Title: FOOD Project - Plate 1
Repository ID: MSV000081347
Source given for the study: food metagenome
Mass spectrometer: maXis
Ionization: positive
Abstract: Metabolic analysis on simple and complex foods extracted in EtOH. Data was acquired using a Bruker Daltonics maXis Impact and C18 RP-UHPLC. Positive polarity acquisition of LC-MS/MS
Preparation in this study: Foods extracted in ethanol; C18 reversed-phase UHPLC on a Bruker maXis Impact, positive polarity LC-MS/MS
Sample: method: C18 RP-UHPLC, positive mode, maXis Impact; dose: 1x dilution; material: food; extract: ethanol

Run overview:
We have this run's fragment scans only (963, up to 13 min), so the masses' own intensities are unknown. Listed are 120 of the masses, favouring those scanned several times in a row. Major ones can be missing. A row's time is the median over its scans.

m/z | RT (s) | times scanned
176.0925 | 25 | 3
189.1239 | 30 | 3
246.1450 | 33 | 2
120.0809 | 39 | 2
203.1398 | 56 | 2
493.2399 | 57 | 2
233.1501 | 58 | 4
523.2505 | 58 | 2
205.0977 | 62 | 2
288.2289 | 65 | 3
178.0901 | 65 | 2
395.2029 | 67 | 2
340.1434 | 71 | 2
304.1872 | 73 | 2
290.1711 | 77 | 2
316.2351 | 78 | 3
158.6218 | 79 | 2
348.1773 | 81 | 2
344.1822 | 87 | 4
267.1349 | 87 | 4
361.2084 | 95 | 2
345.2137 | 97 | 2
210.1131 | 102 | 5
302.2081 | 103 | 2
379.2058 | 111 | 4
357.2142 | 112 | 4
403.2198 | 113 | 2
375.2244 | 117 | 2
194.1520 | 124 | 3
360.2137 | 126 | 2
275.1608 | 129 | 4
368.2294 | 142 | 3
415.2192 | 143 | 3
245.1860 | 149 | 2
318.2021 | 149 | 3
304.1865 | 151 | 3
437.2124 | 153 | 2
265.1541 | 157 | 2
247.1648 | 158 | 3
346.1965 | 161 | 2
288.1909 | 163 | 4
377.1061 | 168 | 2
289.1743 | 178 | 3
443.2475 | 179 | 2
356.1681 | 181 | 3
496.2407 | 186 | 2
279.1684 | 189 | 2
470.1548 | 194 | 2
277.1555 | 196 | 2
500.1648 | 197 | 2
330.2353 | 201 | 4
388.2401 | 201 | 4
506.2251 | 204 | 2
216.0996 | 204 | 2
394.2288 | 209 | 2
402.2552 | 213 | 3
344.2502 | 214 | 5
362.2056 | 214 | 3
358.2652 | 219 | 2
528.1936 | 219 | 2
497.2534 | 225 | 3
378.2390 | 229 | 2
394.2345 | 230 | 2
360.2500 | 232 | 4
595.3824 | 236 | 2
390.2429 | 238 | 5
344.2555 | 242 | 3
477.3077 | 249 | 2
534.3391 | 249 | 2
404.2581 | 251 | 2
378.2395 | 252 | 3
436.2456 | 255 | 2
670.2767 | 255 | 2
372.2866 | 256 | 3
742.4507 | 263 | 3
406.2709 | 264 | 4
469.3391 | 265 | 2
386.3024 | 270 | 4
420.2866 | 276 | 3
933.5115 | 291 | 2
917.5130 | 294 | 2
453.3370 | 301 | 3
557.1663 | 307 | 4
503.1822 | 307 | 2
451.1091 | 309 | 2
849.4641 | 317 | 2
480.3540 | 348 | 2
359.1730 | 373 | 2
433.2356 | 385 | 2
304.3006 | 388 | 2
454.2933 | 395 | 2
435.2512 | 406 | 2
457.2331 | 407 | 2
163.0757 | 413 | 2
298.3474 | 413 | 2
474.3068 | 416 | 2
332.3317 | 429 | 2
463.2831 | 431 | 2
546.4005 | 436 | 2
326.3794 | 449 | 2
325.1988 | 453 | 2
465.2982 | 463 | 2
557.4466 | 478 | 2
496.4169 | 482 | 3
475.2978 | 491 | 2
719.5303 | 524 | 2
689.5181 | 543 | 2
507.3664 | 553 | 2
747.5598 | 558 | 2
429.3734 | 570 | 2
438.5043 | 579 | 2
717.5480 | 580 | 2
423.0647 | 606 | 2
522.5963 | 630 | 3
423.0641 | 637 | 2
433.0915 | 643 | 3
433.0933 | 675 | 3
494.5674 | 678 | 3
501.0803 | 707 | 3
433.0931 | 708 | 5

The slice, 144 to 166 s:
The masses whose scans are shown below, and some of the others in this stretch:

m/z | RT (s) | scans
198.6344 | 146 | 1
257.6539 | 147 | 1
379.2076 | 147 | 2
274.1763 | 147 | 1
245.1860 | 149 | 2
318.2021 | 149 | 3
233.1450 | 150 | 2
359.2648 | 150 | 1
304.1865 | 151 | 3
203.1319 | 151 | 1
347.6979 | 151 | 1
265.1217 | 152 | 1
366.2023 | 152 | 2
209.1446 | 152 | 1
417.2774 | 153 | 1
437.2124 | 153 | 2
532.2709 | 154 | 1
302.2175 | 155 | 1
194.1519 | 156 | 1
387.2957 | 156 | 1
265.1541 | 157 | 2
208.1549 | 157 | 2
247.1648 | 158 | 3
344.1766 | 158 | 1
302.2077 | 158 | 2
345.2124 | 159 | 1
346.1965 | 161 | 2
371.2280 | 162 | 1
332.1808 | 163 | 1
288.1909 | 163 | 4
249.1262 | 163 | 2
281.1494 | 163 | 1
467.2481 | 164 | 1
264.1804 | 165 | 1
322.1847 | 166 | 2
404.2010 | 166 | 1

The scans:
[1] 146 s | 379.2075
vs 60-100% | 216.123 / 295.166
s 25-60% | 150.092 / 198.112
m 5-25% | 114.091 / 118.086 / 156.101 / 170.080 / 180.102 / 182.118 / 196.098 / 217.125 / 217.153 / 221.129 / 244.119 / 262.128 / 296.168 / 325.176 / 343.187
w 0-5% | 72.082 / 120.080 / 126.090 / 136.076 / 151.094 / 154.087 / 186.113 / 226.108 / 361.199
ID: Ion C16H31N2O8+, likely [M+H]+ of C16H30N2O8; structure open. Estimated probability 0.96. Likely class: Carboxylic acids and derivatives.
Fragment ions:
- 343.187 = C16H27N2O6+ loss of 2 H2O
- 325.176 = C16H25N2O5+ loss of 3 H2O
- 295.166 = C15H23N2O4+
- 262.128 = C11H20NO6+ loss of C5H11NO2
- 244.119 = C11H18NO5+ loss of C5H13NO3
- 216.123 = C10H18NO4+ loss of C6H13NO4
- 198.112 = C10H16NO3+ loss of C6H15NO5
- 196.098 = C10H14NO3+
- 186.113 = C9H16NO3+ loss of C7H15NO5
- 182.118 = C10H16NO2+ loss of C6H15NO6
- 180.102 = C10H14NO2+
- 156.101 = C8H14NO2+
- 154.087 = C8H12NO2+
- 150.092 = C9H12NO+
- 136.076 = C8H10NO+
- 118.086 = C5H12NO2+
- 114.091 = C6H12NO+
- 72.082 = C4H10N+
Candidates for C16H30N2O8 [M+H]+, with the chance of each:
- CC(C)C(NC(=O)C(NCC(=O)C(O)C(O)C(O)CO)C(C)C)C(=O)O (in silico), p=0.10
- CC(C)C(NC(=O)C(NCC1(O)OCC(O)C(O)C1O)C(C)C)C(=O)O (in silico), p=0.04
- something else, p=0.86

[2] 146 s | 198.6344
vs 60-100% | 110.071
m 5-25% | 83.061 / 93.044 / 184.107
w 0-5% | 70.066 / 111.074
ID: Not annotated.

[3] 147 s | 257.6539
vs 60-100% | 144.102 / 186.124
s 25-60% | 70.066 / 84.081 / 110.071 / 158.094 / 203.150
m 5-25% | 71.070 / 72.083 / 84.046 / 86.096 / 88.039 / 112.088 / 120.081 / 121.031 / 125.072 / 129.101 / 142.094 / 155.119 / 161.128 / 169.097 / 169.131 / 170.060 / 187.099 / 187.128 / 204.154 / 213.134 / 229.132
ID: No confident match or formula.

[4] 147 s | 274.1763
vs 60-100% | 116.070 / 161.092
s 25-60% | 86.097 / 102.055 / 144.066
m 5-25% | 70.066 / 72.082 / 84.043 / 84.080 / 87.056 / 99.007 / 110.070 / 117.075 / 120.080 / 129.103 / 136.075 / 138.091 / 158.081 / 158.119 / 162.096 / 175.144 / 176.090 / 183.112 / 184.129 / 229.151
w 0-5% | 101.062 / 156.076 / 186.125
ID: Best ion formula, uncertain: C12H24N3O4+. The call may need more than this one scan. Estimated probability 0.64.
Fragment ions:
- 183.112 = C9H15N2O2+ loss of C3H9NO2
- 175.144 = C8H19N2O2+ loss of C4H5NO2
- 161.092 = C6H13N2O3+ loss of C6H11NO
- 158.081 = C7H12NO3+ loss of C5H12N2O
- 144.066 = C6H10NO3+ loss of C6H14N2O
- 138.091 = C8H12NO+ loss of C4H12N2O3
- 136.075 = C8H10NO+
- 116.070 = C5H10NO2+ loss of C7H14N2O2
- 102.055 = C4H8NO2+ loss of C8H16N2O2
- 99.007 = C4H3O3+ loss of C8H21N3O
- 87.056 = C3H7N2O+ loss of C9H17NO3
- 86.097 = C5H12N+ loss of C7H12N2O4
- 84.080 = C5H10N+ loss of C7H14N2O4

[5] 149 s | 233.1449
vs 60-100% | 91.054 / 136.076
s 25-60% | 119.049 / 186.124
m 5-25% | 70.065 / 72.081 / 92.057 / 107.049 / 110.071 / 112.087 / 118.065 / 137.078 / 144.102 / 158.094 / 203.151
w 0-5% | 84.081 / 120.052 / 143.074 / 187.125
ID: Fragments with one fitting formula: 112.087 C5H10N3+, 72.081 C4H10N+, 70.065 C4H8N+.

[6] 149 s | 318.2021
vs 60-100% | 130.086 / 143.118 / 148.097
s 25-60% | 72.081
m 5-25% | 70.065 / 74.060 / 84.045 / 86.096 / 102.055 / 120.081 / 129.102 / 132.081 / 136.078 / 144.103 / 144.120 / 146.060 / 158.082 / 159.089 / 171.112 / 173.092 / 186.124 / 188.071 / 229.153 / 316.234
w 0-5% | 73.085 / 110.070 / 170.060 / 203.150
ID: Ion C14H28N3O5+, likely [M+H]+ of C14H27N3O5; structure open. Estimated probability 0.98.
Fragment ions:
- 186.124 = C8H16N3O2+ loss of C6H12O3
- 173.092 = C7H13N2O3+ loss of C7H15NO2
- 171.112 = C8H15N2O2+ loss of C6H13NO3
- 170.060 = C11H8NO+
- 158.082 = C7H12NO3+ loss of C7H16N2O2
- 148.097 = C6H14NO3+ loss of C8H14N2O2
- 146.060 = C9H8NO+
- 144.103 = C7H14NO2+ loss of C7H14N2O3
- 143.118 = C7H15N2O+ loss of C7H13NO4
- 132.081 = C9H10N+
- 130.086 = C6H12NO2+ loss of C8H16N2O3
- 102.055 = C4H8NO2+
- 86.096 = C5H12N+
- 84.045 = C4H6NO+
- 74.060 = C3H8NO+
- 72.081 = C4H10N+
- 70.065 = C4H8N+

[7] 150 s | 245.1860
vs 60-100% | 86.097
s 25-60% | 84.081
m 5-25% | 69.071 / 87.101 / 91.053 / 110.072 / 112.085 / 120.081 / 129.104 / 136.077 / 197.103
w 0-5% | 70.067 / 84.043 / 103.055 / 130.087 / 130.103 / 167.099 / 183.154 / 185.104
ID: Best ion formula, uncertain: C12H25N2O3+. The call may need more than this one scan. Estimated probability 0.70.
Fragment ions:
- 103.055 = C8H7+
- 86.097 = C5H12N+ loss of C7H13NO3
- 84.081 = C5H10N+ loss of C7H15NO3
- 69.071 = C5H9+ loss of C7H16N2O3

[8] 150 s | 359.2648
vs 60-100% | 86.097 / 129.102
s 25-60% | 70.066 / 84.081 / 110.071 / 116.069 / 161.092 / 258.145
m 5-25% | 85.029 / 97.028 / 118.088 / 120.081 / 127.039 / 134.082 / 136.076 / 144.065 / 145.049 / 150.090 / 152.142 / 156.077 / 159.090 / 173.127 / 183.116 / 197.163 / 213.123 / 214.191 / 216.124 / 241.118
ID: Fragments with one fitting formula: 161.092 C6H13N2O3+, 156.077 C6H10N3O2+, 134.082 C5H12NO3+, 127.039 C6H7O3+, 110.071 C5H8N3+, 86.097 C5H12N+, 85.029 C4H5O2+, 84.081 C5H10N+. Commonly read as 110.071 (histidine immonium), 86.097 (leucine or isoleucine immonium), 84.081 (lysine or pipecolate immonium), though other structures fit.

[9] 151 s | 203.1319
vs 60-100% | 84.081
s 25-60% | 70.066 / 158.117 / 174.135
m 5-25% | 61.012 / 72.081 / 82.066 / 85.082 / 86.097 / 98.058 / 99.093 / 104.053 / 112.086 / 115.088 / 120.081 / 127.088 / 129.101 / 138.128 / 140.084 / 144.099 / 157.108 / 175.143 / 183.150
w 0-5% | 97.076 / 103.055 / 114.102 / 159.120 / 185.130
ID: Fragments with one fitting formula: 138.128 C9H16N+, 86.097 C5H12N+, 84.081 C5H10N+, 82.066 C5H8N+, 72.081 C4H10N+, 70.066 C4H8N+. Commonly read as 86.097 (leucine or isoleucine immonium), 84.081 (lysine or pipecolate immonium), 70.066 (proline immonium), though other structures fit.

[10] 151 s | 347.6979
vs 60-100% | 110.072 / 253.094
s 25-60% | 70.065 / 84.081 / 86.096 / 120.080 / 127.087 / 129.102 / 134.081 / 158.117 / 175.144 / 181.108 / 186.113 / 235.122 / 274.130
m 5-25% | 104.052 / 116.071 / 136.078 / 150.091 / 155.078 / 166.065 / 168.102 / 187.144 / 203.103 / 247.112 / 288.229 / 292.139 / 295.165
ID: Fragments with one fitting formula: 134.081 C5H12NO3+, 127.087 C6H11N2O+, 116.071 C5H10NO2+, 110.072 C5H8N3+, 84.081 C5H10N+, 70.065 C4H8N+. Commonly read as 110.072 (histidine immonium), 84.081 (lysine or pipecolate immonium), 70.065 (proline immonium), though other structures fit.

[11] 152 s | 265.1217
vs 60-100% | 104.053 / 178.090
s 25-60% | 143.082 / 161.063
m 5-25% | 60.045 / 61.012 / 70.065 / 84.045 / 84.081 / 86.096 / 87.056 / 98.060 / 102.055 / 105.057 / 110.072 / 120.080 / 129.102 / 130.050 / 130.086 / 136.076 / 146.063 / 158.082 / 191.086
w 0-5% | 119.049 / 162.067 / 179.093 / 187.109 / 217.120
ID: Ion C10H21N2O4S+, likely [M+H]+ of C10H20N2O4S; structure open. Estimated probability 0.99.
Fragment ions:
- 191.086 = C7H15N2O2S+ loss of C3H6O2
- 178.090 = C7H16NO2S+ loss of C3H5NO2
- 161.063 = C7H13O2S+ loss of C3H8N2O2
- 158.082 = C7H12NO3+ loss of C3H9NOS
- 146.063 = C6H12NOS+ loss of C4H9NO3
- 143.082 = C6H11N2O2+ loss of C4H10O2S
- 136.076 = C8H10NO+
- 130.086 = C6H12NO2+ loss of C4H9NO2S
- 130.050 = C5H8NO3+ loss of C5H13NOS
- 119.049 = C8H7O+
- 104.053 = C4H10NS+ loss of C6H11NO4
- 102.055 = C4H8NO2+ loss of C6H13NO2S
- 98.060 = C5H8NO+ loss of C5H13NO3S
- 87.056 = C3H7N2O+ loss of C7H14O3S
- 86.096 = C5H12N+ loss of C5H9NO4S
- 84.081 = C5H10N+ loss of C5H11NO4S
- 84.045 = C4H6NO+ loss of C6H15NO3S
- 70.065 = C4H8N+ loss of C6H13NO4S
- 60.045 = C2H6NO+
Candidates for C10H20N2O4S [M+H]+, with the chance of each:
- CCOC(=O)C(CCSC)NC(=O)C(N)CO (in silico), p=0.24
- something else, p=0.76

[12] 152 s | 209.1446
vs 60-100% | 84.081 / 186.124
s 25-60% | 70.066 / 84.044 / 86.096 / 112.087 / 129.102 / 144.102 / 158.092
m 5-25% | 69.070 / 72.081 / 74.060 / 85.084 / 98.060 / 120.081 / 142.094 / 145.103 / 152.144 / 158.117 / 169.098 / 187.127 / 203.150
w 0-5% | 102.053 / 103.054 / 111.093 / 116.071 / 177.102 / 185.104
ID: Fragments with one fitting formula: 86.096 C5H12N+, 74.060 C3H8NO+, 72.081 C4H10N+. Commonly read as 86.096 (leucine or isoleucine immonium), though other structures fit.

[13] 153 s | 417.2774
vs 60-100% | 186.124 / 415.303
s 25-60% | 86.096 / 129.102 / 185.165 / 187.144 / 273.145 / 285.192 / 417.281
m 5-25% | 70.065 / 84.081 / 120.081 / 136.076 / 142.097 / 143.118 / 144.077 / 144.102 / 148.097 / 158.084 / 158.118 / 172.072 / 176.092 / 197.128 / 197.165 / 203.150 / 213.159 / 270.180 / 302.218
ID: Fragments with one fitting formula: 172.072 C6H10N3O3+, 158.118 C8H16NO2+, 148.097 C6H14NO3+, 144.102 C7H14NO2+, 144.077 C5H10N3O2+, 143.118 C7H15N2O+, 142.097 C6H12N3O+, 136.076 C8H10NO+, 86.096 C5H12N+, 84.081 C5H10N+, 70.065 C4H8N+. Commonly read as 86.096 (leucine or isoleucine immonium), 84.081 (lysine or pipecolate immonium), though other structures fit.

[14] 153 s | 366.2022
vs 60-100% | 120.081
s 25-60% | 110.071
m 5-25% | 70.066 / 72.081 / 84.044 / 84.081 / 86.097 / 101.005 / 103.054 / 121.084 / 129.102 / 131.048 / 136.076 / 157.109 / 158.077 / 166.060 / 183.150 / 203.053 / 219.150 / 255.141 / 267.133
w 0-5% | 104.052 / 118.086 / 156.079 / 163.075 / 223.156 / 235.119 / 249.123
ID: Tentatively Thr-Phe-Val, CC(C)C(NC(=O)C(Cc1ccccc1)NC(=O)C(N)C(C)O)C(=O)O or a related isomer (C18H27N3O5, [M+H]+). A better scan would help confirm this. Estimated probability 0.52.
Fragment ions:
- 219.150 = C13H19N2O+ loss of C5H9NO4
- 183.150 = C10H19N2O+ loss of C8H9NO4
- 163.075 = C10H11O2+
- 136.076 = C8H10NO+
- 118.086 = C5H12NO2+
- 110.071 = C5H8N3+
- 103.054 = C8H7+
- 86.097 = C5H12N+
- 84.081 = C5H10N+
- 84.044 = C4H6NO+
- 72.081 = C4H10N+
- 70.066 = C4H8N+

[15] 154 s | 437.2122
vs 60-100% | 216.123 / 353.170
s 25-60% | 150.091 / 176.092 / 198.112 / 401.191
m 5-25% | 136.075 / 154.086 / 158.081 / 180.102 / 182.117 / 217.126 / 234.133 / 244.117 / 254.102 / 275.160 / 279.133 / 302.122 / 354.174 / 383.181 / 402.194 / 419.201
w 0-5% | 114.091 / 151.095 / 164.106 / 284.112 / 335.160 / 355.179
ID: Neutral losses: 2 H2O to 401.191, 3 H2O to 383.181. Formula candidates: C22H33N2O5S+, score 0.13.

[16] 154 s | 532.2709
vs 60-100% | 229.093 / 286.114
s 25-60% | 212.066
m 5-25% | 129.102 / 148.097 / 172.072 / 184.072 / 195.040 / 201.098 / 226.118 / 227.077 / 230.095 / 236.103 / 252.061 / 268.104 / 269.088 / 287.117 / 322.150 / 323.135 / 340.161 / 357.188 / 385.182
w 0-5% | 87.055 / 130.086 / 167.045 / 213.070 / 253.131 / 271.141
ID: Fragments with one fitting formula: 172.072 C6H10N3O3+, 148.097 C6H14NO3+.

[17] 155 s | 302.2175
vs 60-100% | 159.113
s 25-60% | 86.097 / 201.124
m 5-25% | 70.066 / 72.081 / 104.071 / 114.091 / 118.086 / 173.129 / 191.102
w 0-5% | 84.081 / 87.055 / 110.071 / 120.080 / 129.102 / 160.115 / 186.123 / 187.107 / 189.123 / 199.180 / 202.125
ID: Fragments with one fitting formula: 86.097 C5H12N+, 72.081 C4H10N+, 70.066 C4H8N+. Commonly read as 86.097 (leucine or isoleucine immonium), 70.066 (proline immonium), though other structures fit.

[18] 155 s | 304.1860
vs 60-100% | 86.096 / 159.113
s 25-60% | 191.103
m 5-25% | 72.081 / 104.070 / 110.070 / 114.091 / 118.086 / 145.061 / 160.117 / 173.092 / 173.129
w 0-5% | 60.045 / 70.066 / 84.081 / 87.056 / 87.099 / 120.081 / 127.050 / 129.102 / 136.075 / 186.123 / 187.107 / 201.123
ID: Ion C13H26N3O5+, likely [M+H]+ of C13H25N3O5; structure open. A better scan would help confirm this. Estimated probability 0.72.
Fragment ions:
- 201.123 = C9H17N2O3+ loss of C4H9NO2
- 191.103 = C7H15N2O4+ loss of C6H11NO
- 173.129 = C8H17N2O2+ loss of C5H9NO3
- 173.092 = C7H13N2O3+ loss of C6H13NO2
- 159.113 = C7H15N2O2+ loss of C6H11NO3
- 145.061 = C5H9N2O3+ loss of C8H17NO2
- 136.075 = C8H10NO+
- 127.050 = C5H7N2O2+ loss of C8H19NO3
- 118.086 = C5H12NO2+ loss of C8H14N2O3
- 114.091 = C6H12NO+ loss of C7H14N2O4
- 104.070 = C4H10NO2+
- 87.056 = C3H7N2O+
- 86.096 = C5H12N+
- 84.081 = C5H10N+
- 72.081 = C4H10N+

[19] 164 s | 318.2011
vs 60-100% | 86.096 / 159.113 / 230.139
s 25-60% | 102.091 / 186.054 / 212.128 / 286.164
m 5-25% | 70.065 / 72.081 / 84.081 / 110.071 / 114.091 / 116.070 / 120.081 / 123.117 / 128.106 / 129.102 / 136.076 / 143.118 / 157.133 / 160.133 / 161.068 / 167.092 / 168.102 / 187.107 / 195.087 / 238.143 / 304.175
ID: Fragments with one fitting formula: 143.118 C7H15N2O+, 123.117 C9H15+, 116.070 C5H10NO2+, 110.071 C5H8N3+, 86.096 C5H12N+, 84.081 C5H10N+, 72.081 C4H10N+, 70.065 C4H8N+. Commonly read as 110.071 (histidine immonium), 86.096 (leucine or isoleucine immonium), though other structures fit.

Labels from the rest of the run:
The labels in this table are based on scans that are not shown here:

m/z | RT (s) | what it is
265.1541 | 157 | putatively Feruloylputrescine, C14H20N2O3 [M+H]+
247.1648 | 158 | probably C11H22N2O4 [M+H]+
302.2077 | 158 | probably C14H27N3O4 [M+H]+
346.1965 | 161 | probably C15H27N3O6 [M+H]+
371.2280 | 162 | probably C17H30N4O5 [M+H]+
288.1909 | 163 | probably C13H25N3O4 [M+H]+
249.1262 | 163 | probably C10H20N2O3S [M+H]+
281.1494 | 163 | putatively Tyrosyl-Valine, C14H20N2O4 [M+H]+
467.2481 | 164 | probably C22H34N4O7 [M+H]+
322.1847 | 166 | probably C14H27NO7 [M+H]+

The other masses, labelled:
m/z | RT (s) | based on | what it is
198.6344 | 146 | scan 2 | not assigned
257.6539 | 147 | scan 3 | not assigned
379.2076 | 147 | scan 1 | probably C16H30N2O8 [M+H]+
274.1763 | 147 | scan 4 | tentatively C12H24N3O4+
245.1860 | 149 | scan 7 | tentatively C12H25N2O3+
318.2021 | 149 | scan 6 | probably C14H27N3O5 [M+H]+
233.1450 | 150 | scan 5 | not assigned
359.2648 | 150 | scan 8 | not assigned
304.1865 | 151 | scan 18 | probably C13H25N3O5 [M+H]+
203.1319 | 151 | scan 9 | not assigned
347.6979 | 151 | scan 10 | not assigned
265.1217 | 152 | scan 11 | probably C10H20N2O4S [M+H]+
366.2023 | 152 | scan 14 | tentatively Thr-Phe-Val or an isomer, C18H27N3O5 [M+H]+
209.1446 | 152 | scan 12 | not assigned
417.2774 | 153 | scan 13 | not assigned
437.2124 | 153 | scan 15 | not assigned
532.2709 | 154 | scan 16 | not assigned
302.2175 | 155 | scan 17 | not assigned
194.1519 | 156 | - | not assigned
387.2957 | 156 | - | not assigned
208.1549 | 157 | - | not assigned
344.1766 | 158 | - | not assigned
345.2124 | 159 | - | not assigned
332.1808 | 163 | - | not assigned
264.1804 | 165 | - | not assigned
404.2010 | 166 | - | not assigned